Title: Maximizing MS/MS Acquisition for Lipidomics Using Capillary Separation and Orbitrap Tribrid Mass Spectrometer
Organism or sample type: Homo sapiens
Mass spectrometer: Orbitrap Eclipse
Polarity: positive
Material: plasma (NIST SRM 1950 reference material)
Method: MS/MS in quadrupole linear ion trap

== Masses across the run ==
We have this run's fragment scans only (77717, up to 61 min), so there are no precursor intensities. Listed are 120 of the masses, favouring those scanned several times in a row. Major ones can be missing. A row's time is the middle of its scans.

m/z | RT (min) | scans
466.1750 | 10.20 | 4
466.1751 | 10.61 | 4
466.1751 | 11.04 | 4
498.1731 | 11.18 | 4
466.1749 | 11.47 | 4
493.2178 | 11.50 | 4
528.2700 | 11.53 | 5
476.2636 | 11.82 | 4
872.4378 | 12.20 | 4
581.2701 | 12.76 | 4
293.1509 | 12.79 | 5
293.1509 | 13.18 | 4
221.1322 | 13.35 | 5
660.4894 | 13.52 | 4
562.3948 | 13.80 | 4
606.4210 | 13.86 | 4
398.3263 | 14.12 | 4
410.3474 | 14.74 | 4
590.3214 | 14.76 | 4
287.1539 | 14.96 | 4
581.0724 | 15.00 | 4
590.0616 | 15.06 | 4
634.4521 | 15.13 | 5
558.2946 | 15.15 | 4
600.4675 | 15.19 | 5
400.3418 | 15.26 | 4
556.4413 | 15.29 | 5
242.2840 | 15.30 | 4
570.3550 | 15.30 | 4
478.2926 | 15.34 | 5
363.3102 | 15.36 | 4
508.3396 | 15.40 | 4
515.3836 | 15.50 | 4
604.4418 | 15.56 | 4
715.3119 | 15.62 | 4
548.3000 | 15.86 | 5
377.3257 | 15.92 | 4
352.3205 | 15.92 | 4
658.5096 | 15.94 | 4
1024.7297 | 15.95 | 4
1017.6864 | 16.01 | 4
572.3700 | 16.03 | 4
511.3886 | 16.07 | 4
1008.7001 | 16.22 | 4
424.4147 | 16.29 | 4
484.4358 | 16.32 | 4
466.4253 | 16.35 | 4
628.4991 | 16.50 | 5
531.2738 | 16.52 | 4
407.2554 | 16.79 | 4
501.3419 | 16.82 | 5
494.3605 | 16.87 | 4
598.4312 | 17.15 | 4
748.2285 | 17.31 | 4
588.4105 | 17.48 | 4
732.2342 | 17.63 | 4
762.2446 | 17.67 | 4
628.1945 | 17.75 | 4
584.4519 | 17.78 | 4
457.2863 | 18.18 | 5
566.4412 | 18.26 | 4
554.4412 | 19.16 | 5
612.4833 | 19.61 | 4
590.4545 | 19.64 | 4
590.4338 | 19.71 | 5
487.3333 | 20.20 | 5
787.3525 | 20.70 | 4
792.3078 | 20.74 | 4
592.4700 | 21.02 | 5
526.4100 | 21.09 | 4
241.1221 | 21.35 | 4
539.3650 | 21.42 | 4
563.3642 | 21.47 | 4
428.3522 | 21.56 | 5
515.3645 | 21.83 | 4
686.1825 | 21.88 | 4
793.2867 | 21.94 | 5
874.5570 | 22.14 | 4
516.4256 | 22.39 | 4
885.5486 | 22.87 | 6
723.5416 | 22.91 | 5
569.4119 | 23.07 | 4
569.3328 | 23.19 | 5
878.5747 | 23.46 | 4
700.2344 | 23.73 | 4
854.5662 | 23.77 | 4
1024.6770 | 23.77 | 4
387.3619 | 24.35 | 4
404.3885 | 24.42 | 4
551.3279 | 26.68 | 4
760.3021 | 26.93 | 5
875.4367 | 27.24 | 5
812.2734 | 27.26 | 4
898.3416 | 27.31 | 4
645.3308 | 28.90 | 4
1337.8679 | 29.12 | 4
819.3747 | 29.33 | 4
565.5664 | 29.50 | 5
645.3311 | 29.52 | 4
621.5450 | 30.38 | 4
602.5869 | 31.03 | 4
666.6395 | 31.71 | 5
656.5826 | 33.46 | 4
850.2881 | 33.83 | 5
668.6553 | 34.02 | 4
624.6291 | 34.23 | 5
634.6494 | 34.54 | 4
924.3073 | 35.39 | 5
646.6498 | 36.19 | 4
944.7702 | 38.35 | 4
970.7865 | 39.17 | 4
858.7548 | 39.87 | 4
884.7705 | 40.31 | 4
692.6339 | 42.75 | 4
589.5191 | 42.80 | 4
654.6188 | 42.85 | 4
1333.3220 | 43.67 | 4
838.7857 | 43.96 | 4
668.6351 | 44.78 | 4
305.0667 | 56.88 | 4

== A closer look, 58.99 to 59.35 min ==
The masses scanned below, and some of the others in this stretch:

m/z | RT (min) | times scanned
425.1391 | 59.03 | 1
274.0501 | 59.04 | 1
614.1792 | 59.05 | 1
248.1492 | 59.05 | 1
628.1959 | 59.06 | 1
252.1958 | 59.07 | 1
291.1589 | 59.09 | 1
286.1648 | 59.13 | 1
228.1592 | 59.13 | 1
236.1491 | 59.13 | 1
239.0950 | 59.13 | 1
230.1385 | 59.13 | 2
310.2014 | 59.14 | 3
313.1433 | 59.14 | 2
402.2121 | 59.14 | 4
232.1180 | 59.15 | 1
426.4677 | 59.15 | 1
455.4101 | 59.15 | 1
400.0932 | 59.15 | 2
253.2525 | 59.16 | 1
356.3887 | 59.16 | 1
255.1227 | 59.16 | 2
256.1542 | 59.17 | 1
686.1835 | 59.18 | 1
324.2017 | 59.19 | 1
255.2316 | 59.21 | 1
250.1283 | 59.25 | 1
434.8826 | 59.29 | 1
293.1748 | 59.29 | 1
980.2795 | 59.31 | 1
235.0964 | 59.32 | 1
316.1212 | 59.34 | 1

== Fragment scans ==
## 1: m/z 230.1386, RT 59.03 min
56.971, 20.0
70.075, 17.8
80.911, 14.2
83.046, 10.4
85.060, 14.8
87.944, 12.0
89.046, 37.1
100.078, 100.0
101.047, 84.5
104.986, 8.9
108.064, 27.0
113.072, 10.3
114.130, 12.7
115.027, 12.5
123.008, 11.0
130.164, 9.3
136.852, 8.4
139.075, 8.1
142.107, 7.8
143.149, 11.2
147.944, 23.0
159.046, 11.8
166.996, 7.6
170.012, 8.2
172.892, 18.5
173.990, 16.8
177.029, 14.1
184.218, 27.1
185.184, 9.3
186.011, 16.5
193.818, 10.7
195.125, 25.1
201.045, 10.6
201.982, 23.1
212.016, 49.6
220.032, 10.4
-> Ion formula probably C11H20NO4+.

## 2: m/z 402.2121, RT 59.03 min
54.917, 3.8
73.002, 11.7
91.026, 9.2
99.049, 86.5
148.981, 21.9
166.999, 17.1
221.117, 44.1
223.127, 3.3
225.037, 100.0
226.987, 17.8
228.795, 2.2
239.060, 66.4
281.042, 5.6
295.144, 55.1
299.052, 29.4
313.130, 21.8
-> Reads as siloxane background ion. This scan alone may not settle the call.

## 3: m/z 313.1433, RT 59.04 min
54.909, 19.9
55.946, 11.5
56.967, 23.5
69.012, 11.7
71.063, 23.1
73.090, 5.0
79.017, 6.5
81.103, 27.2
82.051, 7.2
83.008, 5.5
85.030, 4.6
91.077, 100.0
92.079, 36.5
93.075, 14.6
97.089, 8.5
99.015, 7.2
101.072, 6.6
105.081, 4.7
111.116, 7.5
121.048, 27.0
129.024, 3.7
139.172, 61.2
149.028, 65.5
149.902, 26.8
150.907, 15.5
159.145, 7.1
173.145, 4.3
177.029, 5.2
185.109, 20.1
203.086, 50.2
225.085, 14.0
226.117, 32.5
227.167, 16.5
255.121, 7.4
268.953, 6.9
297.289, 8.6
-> Ion formula probably C19H21O4+. Some main peaks are unassigned, so the spectrum may be mixed.

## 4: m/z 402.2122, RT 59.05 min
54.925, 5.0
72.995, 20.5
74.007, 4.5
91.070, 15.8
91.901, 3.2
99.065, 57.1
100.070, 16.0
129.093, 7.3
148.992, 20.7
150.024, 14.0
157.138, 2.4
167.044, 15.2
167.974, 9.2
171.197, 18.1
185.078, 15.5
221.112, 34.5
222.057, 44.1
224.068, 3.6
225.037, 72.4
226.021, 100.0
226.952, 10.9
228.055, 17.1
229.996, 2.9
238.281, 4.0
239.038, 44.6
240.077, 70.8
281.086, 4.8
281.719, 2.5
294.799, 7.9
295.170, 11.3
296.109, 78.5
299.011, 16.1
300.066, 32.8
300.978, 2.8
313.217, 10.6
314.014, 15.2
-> Reads as siloxane background ion. This scan alone may not settle the call.

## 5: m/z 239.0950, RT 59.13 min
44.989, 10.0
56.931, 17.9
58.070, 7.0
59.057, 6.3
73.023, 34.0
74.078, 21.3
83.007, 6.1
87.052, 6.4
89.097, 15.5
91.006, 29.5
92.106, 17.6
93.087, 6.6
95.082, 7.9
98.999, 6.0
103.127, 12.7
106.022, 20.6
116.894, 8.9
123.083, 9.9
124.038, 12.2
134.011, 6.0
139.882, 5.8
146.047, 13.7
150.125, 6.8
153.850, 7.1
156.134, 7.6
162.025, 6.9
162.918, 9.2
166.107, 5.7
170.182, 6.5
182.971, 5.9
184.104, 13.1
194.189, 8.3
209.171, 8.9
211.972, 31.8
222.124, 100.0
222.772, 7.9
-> No formula scored well. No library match.

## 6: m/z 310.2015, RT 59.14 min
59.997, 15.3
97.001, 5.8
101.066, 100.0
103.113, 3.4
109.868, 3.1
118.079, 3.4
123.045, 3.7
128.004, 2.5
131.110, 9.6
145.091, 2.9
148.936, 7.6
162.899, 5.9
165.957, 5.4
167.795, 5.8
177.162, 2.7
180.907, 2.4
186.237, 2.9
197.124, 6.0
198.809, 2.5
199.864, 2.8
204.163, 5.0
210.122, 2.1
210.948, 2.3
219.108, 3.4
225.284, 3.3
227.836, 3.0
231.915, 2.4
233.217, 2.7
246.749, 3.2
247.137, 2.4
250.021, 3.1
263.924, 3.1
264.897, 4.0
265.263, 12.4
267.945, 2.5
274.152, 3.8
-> Ion formula probably C17H28NO4+. This scan alone may not settle the call. Some main peaks are unassigned, so the spectrum may be mixed.

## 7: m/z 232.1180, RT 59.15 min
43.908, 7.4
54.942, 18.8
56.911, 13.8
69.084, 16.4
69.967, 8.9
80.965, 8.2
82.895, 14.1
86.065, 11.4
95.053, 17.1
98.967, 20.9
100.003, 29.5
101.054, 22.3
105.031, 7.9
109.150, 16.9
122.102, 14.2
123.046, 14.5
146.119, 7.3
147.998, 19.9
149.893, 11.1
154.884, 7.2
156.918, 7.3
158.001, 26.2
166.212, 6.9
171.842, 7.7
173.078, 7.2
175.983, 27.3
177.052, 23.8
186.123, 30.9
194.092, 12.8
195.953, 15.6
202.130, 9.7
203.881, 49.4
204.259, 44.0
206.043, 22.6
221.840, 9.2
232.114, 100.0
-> No formula scored well. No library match.

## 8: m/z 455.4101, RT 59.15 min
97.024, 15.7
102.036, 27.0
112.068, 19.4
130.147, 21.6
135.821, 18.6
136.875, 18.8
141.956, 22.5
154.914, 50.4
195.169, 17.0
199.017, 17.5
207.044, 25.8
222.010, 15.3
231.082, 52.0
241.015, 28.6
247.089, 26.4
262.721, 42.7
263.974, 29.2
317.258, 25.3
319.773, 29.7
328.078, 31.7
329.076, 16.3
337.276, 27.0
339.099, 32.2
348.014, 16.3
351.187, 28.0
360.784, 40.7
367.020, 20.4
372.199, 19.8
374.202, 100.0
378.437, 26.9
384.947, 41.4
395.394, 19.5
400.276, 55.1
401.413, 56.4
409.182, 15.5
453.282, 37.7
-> Ion formula probably C28H55O4+. This scan alone may not settle the call. Some main peaks are unassigned, so the spectrum may be mixed.

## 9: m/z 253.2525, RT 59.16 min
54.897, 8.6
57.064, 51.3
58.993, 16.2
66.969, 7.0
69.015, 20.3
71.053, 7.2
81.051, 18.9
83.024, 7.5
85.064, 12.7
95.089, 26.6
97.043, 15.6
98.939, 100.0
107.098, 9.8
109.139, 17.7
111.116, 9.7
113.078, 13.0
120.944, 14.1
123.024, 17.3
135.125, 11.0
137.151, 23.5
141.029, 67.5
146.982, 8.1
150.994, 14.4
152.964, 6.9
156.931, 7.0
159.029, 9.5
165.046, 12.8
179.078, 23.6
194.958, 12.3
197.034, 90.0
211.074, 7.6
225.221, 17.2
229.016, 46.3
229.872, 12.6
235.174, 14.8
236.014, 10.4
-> Mass differences fit C2H4 to 225.221. No formula scored well. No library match.

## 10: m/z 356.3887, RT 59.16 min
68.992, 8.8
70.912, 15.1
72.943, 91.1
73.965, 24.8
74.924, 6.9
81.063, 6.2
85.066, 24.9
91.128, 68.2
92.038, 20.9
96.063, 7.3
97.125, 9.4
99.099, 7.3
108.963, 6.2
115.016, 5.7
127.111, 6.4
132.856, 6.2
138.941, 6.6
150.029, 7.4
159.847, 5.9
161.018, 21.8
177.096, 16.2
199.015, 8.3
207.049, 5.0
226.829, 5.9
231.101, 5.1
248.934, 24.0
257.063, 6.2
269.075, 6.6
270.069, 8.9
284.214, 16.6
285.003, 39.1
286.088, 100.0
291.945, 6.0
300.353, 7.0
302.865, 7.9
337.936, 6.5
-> No formula scored well. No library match.

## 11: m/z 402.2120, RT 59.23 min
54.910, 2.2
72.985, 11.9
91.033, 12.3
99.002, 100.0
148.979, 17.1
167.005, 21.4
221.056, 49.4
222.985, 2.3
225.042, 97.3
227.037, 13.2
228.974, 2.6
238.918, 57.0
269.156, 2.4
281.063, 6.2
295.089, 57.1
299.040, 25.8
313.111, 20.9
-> Reads as siloxane background ion. This scan alone may not settle the call.

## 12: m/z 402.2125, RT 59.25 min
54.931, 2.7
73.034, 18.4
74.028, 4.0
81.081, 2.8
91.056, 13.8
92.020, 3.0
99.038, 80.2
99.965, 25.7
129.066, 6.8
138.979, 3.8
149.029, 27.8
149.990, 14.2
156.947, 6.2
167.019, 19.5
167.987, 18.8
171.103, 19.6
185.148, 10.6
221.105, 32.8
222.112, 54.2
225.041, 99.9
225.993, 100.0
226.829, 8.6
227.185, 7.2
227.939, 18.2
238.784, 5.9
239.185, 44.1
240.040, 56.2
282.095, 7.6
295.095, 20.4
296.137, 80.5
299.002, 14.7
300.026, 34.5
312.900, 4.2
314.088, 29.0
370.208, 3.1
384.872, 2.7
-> Reads as siloxane background ion. This scan alone may not settle the call.

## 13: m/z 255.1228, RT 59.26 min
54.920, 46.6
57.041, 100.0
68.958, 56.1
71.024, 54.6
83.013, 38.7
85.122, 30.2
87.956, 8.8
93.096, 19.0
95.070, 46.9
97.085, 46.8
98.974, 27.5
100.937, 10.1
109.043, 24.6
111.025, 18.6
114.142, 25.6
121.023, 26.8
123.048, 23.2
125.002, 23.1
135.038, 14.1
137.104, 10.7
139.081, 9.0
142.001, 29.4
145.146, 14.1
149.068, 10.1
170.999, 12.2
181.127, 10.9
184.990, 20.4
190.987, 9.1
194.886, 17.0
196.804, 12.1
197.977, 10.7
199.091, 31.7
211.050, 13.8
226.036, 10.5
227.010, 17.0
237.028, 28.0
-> No formula scored well. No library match.

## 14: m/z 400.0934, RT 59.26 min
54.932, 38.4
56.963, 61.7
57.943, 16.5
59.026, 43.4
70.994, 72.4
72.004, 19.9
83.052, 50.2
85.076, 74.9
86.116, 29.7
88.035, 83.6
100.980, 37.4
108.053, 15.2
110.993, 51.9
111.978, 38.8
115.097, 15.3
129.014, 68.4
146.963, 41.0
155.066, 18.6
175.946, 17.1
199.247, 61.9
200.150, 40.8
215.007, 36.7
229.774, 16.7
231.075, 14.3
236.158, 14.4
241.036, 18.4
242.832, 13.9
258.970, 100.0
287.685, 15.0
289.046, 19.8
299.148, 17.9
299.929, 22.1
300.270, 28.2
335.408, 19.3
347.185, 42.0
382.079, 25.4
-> No formula scored well. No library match.

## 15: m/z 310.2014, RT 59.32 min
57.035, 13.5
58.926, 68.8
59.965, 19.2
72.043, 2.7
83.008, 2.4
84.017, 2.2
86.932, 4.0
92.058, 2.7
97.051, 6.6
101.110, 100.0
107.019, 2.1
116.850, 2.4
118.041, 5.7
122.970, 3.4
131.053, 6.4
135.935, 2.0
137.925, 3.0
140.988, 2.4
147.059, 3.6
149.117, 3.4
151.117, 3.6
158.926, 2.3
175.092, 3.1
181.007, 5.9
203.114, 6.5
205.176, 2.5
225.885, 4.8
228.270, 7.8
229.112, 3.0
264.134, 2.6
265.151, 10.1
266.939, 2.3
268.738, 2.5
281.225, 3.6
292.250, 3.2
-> Ion formula probably C17H28NO4+. Some main peaks are unassigned, so the spectrum may be mixed.

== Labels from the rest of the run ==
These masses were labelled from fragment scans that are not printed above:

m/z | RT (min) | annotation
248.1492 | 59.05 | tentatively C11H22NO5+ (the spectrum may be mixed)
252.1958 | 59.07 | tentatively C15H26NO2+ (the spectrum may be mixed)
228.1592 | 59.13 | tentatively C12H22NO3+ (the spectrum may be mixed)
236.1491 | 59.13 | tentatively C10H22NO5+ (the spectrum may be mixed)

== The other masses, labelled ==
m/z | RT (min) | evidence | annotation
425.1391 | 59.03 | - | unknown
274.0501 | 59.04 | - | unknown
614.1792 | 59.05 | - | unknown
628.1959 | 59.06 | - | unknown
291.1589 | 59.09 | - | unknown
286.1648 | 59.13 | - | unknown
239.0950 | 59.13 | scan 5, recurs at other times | unknown (perhaps background, or a peak's tail)
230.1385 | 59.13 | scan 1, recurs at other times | tentatively C11H20NO4+ (perhaps background, or a peak's tail)
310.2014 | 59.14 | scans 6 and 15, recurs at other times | tentatively C17H28NO4+ (the spectrum may be mixed) (perhaps background, or a peak's tail)
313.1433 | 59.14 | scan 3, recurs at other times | tentatively C19H21O4+ (the spectrum may be mixed) (perhaps background, or a peak's tail)
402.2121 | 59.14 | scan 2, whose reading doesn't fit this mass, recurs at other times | unknown (perhaps background, or a peak's tail)
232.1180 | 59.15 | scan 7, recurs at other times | unknown (perhaps background, or a peak's tail)
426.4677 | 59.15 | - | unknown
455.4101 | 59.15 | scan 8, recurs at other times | tentatively C28H55O4+ (the spectrum may be mixed) (perhaps background, or a peak's tail)
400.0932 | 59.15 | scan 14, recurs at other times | unknown (perhaps background, or a peak's tail)
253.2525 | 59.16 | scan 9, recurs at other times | unknown (perhaps background, or a peak's tail)
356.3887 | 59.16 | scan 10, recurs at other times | unknown (perhaps background, or a peak's tail)
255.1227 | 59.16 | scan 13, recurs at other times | unknown (perhaps background, or a peak's tail)
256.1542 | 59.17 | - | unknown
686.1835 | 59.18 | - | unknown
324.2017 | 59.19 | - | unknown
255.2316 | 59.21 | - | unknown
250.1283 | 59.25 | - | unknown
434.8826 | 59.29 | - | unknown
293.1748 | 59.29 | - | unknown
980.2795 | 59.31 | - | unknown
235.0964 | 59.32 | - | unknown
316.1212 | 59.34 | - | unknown